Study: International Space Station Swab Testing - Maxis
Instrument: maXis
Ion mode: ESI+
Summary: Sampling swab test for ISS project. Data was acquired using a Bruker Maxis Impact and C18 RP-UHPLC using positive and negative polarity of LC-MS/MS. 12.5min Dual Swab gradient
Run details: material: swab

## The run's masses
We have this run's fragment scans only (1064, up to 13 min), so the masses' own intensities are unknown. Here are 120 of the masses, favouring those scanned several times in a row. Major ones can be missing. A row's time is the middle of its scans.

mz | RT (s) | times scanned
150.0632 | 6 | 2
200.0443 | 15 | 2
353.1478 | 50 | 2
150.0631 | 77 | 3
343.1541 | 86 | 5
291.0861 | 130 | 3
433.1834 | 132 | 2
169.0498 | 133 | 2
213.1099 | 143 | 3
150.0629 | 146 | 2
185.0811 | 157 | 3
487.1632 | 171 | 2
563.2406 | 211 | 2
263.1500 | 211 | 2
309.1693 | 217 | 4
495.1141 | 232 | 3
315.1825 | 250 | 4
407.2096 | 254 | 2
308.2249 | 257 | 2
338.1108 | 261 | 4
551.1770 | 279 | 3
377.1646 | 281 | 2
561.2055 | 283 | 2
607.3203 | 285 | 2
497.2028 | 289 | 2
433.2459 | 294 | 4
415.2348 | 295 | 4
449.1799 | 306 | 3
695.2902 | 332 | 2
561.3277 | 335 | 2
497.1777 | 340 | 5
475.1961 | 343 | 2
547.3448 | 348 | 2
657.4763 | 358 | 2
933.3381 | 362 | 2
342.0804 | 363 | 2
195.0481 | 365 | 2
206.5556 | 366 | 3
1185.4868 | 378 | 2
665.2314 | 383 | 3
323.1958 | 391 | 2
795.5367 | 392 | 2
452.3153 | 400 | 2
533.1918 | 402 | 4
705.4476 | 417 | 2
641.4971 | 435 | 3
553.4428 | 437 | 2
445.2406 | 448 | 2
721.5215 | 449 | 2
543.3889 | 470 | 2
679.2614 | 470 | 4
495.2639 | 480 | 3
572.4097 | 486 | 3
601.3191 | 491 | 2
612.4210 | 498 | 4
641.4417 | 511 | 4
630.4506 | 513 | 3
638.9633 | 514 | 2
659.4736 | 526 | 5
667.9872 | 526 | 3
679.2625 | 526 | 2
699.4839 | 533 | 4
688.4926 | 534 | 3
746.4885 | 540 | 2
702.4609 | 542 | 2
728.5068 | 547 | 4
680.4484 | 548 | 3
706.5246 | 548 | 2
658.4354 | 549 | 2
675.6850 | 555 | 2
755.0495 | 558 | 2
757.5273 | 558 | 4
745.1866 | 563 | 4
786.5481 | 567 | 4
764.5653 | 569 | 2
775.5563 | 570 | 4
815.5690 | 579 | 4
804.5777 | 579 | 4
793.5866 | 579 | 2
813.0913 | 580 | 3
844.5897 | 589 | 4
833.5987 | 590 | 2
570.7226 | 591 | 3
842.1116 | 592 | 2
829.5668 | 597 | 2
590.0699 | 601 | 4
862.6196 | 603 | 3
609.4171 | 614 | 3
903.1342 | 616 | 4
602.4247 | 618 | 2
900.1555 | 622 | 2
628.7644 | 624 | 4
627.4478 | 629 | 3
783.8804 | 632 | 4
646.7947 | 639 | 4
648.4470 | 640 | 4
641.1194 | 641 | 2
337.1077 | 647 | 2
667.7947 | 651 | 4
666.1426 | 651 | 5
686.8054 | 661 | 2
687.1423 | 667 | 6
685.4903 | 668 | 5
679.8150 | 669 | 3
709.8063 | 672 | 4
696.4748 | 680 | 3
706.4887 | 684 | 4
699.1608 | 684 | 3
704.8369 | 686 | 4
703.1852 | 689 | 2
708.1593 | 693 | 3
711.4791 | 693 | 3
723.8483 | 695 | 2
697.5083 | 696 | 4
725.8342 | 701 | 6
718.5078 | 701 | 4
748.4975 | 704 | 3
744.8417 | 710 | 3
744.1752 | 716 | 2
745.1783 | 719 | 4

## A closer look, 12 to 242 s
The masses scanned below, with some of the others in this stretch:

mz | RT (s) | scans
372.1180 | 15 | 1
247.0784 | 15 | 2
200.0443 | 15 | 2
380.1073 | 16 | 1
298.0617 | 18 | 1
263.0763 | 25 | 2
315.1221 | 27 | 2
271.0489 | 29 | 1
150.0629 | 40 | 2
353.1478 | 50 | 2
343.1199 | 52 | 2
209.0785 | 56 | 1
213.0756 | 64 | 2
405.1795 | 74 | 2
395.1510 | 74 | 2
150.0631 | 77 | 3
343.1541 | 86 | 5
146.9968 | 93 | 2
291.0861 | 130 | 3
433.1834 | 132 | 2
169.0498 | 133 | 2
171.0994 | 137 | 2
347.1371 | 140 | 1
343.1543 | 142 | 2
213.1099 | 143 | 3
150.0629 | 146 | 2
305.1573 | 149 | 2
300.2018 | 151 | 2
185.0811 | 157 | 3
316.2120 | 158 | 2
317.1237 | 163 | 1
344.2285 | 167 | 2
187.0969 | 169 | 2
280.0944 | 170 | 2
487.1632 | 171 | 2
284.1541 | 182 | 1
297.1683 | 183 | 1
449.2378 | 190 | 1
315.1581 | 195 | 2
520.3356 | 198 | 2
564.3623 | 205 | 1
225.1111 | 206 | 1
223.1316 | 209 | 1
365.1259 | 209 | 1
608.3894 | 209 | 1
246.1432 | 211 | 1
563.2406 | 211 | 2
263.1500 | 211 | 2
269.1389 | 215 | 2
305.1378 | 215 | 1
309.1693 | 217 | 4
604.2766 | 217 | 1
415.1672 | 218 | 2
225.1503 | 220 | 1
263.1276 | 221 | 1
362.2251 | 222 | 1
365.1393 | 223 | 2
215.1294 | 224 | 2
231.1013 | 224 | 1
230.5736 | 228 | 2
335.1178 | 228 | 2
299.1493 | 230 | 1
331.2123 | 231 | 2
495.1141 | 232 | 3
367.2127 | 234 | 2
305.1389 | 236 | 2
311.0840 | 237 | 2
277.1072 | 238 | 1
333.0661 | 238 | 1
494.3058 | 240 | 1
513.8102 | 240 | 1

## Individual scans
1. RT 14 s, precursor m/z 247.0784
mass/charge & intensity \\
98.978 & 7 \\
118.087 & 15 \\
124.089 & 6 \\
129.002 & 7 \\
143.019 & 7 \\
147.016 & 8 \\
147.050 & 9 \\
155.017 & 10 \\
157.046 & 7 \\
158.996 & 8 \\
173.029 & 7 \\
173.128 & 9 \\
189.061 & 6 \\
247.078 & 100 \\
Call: Unknown.

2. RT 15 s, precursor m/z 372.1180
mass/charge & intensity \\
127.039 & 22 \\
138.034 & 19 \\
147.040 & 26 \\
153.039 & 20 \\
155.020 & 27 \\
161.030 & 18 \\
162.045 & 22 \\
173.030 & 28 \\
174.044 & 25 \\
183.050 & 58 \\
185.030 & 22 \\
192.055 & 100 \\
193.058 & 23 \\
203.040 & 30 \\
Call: Precursor loses C6H12O6 to 192.055.

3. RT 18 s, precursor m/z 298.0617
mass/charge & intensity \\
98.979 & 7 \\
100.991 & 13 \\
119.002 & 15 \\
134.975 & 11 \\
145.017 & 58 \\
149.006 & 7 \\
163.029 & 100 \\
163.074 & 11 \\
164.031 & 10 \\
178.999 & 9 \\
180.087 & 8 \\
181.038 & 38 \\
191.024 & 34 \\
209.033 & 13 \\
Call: Unassigned.

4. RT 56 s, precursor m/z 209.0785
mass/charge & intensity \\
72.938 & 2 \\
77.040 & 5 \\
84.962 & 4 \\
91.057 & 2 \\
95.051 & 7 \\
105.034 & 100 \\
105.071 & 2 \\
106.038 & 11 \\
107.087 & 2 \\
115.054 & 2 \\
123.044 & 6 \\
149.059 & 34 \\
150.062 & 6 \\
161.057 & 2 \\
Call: Precursor loses C2H4O2 to 149.059. Tentative formulas, best first: C11H13O4+, score 0.29; C9H14NaO4+, score 0.09.

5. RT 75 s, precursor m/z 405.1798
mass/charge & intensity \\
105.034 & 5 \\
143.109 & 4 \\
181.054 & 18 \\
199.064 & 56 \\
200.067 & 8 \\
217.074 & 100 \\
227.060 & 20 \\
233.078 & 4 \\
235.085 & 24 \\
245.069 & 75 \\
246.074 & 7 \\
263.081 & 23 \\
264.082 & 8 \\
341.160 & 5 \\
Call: Tentative formulas, best first: C16H29N4O6S+, score 0.09.

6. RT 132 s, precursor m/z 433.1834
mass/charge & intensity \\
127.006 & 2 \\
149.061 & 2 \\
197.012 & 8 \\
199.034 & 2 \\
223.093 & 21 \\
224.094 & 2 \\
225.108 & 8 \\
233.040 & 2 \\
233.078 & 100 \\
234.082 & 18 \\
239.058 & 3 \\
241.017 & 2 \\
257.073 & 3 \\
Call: Tentative formulas, best first: C18H29N2O10+, score 0.10.

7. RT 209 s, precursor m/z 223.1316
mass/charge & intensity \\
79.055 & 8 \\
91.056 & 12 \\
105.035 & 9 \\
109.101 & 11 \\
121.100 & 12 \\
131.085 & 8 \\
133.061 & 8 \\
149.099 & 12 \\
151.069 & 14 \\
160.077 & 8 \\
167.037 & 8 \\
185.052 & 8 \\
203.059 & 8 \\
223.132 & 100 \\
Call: By mass alone: 79.055 C6H7+.

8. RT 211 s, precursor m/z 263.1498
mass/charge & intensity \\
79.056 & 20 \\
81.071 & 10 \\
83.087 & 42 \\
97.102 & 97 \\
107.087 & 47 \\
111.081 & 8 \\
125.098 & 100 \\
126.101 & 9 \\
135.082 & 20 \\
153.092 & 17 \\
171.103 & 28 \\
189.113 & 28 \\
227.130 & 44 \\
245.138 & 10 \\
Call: Level 3: C12H22O6 | [M+H]+ | MG 9:1;O2 or isomer. Class: monoacylglycerol.
Peak formulas, by exact mass: m/z 79.056 C6H7+; m/z 81.071 C6H9+; m/z 83.087 C6H11+; m/z 97.102 C7H13+; m/z 107.087 C8H11+; m/z 111.081 C7H11O+; m/z 125.098 C8H13O+; m/z 135.082 C9H11O+; m/z 153.092 C9H13O2+; m/z 171.103 C9H15O3+ loss of C3H8O3; m/z 189.113 C9H17O4+ loss of C3H6O2; m/z 227.130 C12H19O4+ loss of 2 H2O; m/z 245.138 C12H21O5+ loss of H2O

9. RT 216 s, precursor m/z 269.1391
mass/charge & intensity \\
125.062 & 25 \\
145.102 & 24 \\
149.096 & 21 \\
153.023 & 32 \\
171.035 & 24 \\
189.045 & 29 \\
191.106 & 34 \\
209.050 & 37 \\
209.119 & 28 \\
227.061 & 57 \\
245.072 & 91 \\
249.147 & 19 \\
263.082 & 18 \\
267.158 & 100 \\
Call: Probably not a sample metabolite as such: calcium adduct ion, CaC11H26O3Na+.

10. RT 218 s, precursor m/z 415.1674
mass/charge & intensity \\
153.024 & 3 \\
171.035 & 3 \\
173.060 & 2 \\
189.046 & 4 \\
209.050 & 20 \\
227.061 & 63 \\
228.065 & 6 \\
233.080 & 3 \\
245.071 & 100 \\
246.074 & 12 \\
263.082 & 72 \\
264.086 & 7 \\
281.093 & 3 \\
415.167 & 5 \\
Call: Tentative formulas, best first: C22H27N2O4S+, score 0.25.

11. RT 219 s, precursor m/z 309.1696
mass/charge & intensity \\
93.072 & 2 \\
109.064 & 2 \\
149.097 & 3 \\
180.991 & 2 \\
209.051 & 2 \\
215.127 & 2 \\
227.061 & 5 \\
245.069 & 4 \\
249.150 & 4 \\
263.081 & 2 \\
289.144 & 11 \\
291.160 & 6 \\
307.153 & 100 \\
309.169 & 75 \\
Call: Ion C15H26NaO5+, likely [M+Na]+ of C15H26O5; structure open.

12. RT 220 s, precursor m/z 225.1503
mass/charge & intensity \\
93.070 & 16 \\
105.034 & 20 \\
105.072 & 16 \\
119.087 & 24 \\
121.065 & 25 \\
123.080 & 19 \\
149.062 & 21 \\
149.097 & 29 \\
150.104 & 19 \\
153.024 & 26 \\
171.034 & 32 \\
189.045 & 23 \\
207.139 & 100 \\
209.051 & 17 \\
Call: Ion formula C13H21O3+; adduct and structure open.
Peak formulas, by exact mass: m/z 93.070 C7H9+; m/z 105.034 C7H5O+; m/z 105.072 C8H9+; m/z 119.087 C9H11+; m/z 121.065 C8H9O+; m/z 123.080 C8H11O+; m/z 149.097 C10H13O+ loss of C3H8O2; m/z 207.139 C13H19O2+ loss of H2O

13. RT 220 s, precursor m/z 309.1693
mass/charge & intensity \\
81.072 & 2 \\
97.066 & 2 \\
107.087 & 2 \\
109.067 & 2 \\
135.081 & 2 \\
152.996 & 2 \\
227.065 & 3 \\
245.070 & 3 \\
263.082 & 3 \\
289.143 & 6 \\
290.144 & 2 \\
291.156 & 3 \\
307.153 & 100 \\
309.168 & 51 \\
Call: Ion C15H26NaO5+, likely [M+Na]+ of C15H26O5; structure open.

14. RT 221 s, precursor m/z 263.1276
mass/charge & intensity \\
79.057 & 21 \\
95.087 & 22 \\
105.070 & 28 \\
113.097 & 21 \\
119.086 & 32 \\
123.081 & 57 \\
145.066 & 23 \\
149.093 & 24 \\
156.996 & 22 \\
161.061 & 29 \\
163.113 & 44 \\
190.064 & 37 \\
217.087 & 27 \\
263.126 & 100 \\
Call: Best ion formula, uncertain: C15H19O4+.
Chance of each structure for C15H18O4 [M+H]+: C=C(C)C(=O)OC1C2C=CC3(C)C1OC(=O)C3(C)C2: 0.17; C=C(C)C(=O)OC1C2C=CC3(C)C1OC(=O)C3C2C: 0.10; CC=CC(=O)OC1C2C=CC3(C)C1OC(=O)C3C2C: 0.06; not listed: 0.67
Peak formulas, by exact mass: m/z 95.087 C7H11+; m/z 105.070 C8H9+; m/z 113.097 C7H13O+; m/z 119.086 C9H11+; m/z 123.081 C8H11O+; m/z 145.066 C10H9O+; m/z 161.061 C10H9O2+; m/z 163.113 C11H15O+; m/z 217.087 C13H13O3+ loss of C2H6O; m/z 263.126 precursor

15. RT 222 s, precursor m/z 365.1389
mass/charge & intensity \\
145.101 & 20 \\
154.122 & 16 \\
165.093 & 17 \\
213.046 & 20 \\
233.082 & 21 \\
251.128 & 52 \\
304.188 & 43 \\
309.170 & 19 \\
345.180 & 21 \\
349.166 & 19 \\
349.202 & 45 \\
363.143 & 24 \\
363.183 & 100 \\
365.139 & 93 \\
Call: Best ion formula, uncertain: C20H22NaO5+. Another ion of the same compound would help confirm this.

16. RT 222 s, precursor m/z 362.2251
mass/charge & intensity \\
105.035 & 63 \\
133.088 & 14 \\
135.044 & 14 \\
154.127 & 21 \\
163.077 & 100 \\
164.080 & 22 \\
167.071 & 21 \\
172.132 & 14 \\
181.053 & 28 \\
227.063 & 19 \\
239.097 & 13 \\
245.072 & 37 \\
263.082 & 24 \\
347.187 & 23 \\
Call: Not annotated.

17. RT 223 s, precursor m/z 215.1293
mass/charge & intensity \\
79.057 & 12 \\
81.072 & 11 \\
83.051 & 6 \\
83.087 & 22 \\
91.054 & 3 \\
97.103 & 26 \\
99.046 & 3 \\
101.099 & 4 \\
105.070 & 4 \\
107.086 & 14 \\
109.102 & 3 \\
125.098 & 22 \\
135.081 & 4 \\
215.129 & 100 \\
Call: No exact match. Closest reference: Azelaic acid, O=C(O)CCCCCCCC(=O)O ([M+H]+ 189.1121), shifted by +26.0157 (+C2H2). Formula C11H18O4, [M+H]+. Treat the relationship as a lead only.
Peak formulas, by exact mass: m/z 83.051 C5H7O+; m/z 83.087 C6H11+; m/z 91.054 C7H7+; m/z 97.103 C7H13+; m/z 99.046 C5H7O2+; m/z 105.070 C8H9+; m/z 107.086 C8H11+; m/z 109.102 C8H13+; m/z 125.098 C8H13O+ loss of C3H6O3; m/z 135.081 C9H11O+; m/z 215.129 precursor

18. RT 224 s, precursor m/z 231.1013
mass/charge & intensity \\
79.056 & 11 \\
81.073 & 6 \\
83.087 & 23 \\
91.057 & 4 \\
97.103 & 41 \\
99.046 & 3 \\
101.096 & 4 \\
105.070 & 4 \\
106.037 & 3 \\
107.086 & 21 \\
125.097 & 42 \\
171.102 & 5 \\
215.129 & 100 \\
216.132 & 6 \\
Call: By mass alone: 97.103 C7H13+, 83.087 C6H11+, 79.056 C6H7+.

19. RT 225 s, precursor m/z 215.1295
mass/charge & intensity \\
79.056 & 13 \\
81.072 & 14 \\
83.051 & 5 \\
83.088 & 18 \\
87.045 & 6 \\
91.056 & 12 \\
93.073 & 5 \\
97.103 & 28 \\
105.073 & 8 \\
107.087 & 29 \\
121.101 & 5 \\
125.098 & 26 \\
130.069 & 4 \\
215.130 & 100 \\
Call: Ion formula C11H19O4+; adduct and structure open. This scan alone may not settle the call.
Chance of each structure: Ethylene azelate, O=C1CCCCCCCC(=O)OCCO1 as [M+H]+: 0.41; 9-(2-hydroxyethoxy)-9-oxononanoic acid, O=C(O)CCCCCCCC(=O)OCCO as [M+H-H2O]+ (in silico): 0.04; not listed: 0.55
Peak formulas, by exact mass: m/z 79.056 C6H7+; m/z 83.051 C5H7O+; m/z 87.045 C4H7O2+; m/z 91.056 C7H7+; m/z 97.103 C7H13+; m/z 107.087 C8H11+; m/z 121.101 C9H13+ loss of C2H6O4; m/z 125.098 C8H13O+ loss of C3H6O3; m/z 215.130 precursor

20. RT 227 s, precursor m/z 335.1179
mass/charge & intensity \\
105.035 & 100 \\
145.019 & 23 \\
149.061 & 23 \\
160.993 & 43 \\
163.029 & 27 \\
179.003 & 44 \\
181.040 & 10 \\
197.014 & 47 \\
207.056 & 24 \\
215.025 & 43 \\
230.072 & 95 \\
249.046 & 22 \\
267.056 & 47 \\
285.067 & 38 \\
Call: Likely metal adduct ion.

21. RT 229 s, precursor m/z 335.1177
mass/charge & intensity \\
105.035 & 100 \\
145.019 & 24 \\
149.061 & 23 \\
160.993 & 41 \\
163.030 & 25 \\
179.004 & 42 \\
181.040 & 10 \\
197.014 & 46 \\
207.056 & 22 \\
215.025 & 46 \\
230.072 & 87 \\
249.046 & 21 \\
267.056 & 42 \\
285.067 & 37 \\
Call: Precursor loses C5H8 to 267.056. Tentative formulas, best first: C15H19N4O3S+, score 0.45.

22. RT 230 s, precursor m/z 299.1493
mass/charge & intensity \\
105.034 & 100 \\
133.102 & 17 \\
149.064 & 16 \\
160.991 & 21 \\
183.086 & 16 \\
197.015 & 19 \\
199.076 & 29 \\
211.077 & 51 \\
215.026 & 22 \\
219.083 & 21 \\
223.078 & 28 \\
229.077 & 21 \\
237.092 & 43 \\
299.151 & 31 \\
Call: Best ion formula, uncertain: C15H23O6+. This scan alone may not settle the call.

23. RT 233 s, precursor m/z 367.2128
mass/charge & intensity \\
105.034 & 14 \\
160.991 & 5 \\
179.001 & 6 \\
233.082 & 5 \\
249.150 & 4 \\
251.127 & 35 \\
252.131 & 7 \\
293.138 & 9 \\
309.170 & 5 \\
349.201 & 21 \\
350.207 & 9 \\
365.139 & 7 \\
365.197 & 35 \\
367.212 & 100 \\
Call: Best ion formula, uncertain: C20H31O6+.
Peak formulas, by exact mass: m/z 105.034 C7H5O+; m/z 249.150 C15H21O3+; m/z 251.127 C14H19O4+; m/z 293.138 C16H21O5+ loss of C4H10O; m/z 309.170 C17H25O5+ loss of C3H6O; m/z 349.201 C20H29O5+ loss of H2O; m/z 367.212 precursor

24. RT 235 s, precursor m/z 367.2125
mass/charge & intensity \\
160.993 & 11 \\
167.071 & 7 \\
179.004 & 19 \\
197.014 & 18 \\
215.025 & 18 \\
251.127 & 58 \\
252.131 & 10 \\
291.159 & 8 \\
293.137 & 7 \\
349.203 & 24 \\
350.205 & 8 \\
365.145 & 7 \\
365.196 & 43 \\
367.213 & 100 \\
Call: Best ion formula, uncertain: C20H31O6+.

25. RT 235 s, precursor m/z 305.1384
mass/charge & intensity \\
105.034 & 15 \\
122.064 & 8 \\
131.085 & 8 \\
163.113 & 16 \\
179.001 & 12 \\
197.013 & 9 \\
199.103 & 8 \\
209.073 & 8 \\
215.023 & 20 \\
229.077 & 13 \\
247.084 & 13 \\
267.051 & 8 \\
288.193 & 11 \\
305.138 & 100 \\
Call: No confident match or formula.

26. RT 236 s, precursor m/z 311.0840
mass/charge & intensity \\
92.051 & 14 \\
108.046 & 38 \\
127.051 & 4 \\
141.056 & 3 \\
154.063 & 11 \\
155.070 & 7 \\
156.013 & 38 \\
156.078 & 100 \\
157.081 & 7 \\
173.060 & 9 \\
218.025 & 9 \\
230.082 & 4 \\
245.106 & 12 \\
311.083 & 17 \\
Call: Ion formula C12H15N4O4S+; adduct and structure open. Class: Benzene and substituted derivatives. This scan alone may not settle the call.
Peak formulas, by exact mass: m/z 92.051 C6H6N+; m/z 108.046 C6H6NO+; m/z 127.051 C5H7N2O2+; m/z 155.070 C8H11O3+; m/z 156.013 C6H6NO2S+; m/z 156.078 C6H10N3O2+; m/z 218.025 C6H8N3O4S+ loss of C6H7N; m/z 245.106 C12H13N4O2+ loss of H2O2S; m/z 311.083 precursor

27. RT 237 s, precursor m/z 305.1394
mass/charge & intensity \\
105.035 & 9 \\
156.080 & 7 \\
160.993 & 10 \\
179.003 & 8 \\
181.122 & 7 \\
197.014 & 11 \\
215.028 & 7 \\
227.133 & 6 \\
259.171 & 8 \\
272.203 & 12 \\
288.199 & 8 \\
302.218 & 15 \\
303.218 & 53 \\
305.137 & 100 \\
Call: Unassigned.

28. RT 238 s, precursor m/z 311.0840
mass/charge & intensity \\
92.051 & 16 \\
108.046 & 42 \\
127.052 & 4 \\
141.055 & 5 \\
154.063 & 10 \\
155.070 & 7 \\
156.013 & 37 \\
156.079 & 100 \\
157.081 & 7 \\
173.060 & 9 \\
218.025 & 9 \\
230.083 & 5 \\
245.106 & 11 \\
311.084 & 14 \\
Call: [M+H]+ of C12H14N4O4S; best candidate, uncertain: Sulfadimethoxine, COc1cc(NS(=O)(=O)c2ccc(N)cc2)nc(OC)n1. Class: Benzene and substituted derivatives. This scan alone may not settle the call.
Chance of each structure for C12H14N4O4S [M+H]+: Sulfadimethoxine, COc1cc(NS(=O)(=O)c2ccc(N)cc2)nc(OC)n1: 0.65; sulphamoprine, COc1cc(OC)nc(NS(=O)(=O)c2ccc(N)cc2)n1: 0.08; Sulfadoxine, COc1ncnc(NS(=O)(=O)c2ccc(N)cc2)c1OC: 0.04; not listed: 0.23
Peak formulas, by exact mass: m/z 92.051 C6H6N+; m/z 108.046 C6H6NO+; m/z 127.052 C5H7N2O2+; m/z 141.055 C7H9O3+; m/z 155.070 C8H11O3+; m/z 156.013 C6H6NO2S+; m/z 218.025 C6H8N3O4S+ loss of C6H7N; m/z 245.106 C12H13N4O2+ loss of H2O2S; m/z 311.084 precursor

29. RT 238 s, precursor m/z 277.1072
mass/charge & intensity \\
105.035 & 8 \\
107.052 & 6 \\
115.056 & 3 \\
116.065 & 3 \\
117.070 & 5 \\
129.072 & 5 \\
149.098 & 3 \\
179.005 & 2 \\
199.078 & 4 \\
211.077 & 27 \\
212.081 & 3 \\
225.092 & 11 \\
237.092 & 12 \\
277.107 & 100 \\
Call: Best ion formula, uncertain: C15H17O5+.
Peak formulas, by exact mass: m/z 105.035 C7H5O+; m/z 115.056 C9H7+; m/z 117.070 C9H9+; m/z 129.072 C10H9+; m/z 149.098 C10H13O+; m/z 199.078 C13H11O2+ loss of C2H6O3; m/z 211.077 C14H11O2+; m/z 277.107 precursor

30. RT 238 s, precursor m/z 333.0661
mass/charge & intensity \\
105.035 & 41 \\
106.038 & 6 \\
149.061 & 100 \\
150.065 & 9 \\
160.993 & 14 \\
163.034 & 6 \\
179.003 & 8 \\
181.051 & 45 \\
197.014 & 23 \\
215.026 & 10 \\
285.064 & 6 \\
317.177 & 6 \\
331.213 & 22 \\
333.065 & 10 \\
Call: Elutes with scan 28, and together they fit one molecule, C12H14N4O4S, as [M+H]+ there and [M+Na]+ here. [M+Na]+ of C12H14N4O4S; best candidate, uncertain: Sulfadimethoxine, COc1cc(NS(=O)(=O)c2ccc(N)cc2)nc(OC)n1. Another ion of the same compound would help confirm this.
Peak formulas, by exact mass: m/z 105.035 C7H5O+; m/z 149.061 C9H9O2+; m/z 163.034 C8H7N2S+; m/z 333.065 precursor

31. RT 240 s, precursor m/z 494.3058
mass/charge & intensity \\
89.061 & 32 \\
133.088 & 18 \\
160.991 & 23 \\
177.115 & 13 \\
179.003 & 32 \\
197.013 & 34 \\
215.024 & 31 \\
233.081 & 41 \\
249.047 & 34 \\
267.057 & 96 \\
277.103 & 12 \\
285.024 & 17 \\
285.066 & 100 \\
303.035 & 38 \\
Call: By mass alone: 89.061 C4H9O2+.

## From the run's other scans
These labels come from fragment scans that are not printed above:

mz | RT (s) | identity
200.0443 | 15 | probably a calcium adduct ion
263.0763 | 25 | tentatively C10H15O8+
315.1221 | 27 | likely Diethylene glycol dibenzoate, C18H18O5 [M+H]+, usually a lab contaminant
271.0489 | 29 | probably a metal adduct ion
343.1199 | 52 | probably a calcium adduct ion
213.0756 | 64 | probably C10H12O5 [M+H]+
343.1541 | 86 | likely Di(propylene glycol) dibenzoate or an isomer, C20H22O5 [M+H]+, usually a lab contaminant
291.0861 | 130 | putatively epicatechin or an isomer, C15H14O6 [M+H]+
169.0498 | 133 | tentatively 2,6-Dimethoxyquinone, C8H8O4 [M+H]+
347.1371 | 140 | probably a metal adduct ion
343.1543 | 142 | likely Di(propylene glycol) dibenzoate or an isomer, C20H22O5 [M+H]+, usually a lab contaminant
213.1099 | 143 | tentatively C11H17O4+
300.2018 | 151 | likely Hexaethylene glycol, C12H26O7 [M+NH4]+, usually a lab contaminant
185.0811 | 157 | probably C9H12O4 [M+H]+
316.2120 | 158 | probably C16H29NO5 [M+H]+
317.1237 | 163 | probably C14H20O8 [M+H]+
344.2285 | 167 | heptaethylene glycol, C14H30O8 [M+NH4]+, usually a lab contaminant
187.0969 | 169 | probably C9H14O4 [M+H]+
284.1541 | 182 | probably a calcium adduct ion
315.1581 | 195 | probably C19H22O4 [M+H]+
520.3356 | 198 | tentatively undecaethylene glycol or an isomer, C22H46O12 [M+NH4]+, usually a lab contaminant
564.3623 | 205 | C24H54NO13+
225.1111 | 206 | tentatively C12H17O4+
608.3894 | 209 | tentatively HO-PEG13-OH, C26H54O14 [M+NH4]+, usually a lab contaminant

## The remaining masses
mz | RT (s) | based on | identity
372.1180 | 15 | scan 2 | no label
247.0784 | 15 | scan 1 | no label
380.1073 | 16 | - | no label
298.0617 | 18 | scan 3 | no label
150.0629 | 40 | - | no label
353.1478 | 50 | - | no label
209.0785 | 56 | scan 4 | no label
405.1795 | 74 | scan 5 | no label
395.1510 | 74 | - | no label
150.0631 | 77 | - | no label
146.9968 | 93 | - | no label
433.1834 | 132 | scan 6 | no label
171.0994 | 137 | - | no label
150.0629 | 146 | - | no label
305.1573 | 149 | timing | probably [M+Na]+ of the molecule that gives 300.2018 (likely Hexaethylene glycol), usually a lab contaminant
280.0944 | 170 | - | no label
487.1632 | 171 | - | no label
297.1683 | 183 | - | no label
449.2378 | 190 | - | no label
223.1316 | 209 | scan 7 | no label
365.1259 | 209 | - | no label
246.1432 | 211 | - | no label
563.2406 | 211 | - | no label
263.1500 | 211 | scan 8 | tentatively MG 9:1;O2 or an isomer, C12H22O6 [M+H]+
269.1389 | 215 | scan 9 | probably a calcium adduct ion
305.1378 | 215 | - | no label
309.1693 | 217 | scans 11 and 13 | probably C15H26O5 [M+Na]+
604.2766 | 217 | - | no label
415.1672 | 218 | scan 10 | no label
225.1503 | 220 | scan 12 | C13H21O3+
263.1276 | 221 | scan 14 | tentatively C15H19O4+
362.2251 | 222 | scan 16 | no label
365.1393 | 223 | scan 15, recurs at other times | tentatively C20H22NaO5+ (perhaps background, or a peak's tail)
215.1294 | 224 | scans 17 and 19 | probably C11H18O4 [M+H]+
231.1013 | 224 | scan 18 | no label
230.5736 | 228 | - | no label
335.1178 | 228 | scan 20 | probably a metal adduct ion
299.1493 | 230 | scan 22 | tentatively C15H23O6+
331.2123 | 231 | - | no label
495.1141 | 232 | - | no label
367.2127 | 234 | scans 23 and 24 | tentatively C20H31O6+
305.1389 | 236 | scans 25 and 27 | no label
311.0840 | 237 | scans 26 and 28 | tentatively Sulfadimethoxine, C12H14N4O4S [M+H]+, often an added standard
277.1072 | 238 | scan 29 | tentatively C15H17O5+
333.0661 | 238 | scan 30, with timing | probably [M+Na]+ of the molecule that gives 311.0840 (tentatively Sulfadimethoxine), often an added standard
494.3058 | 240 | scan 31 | no label
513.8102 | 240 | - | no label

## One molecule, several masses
- At 151 s, 2 masses probably come from one molecule, likely Hexaethylene glycol (C12H26O7), usually a lab contaminant: 300.2018 [M+NH4]+ and 305.1573 [M+Na]+.
- At 237 s, 2 masses probably come from one molecule, tentatively Sulfadimethoxine (C12H14N4O4S), often an added standard: 311.0840 [M+H]+ and 333.0661 [M+Na]+.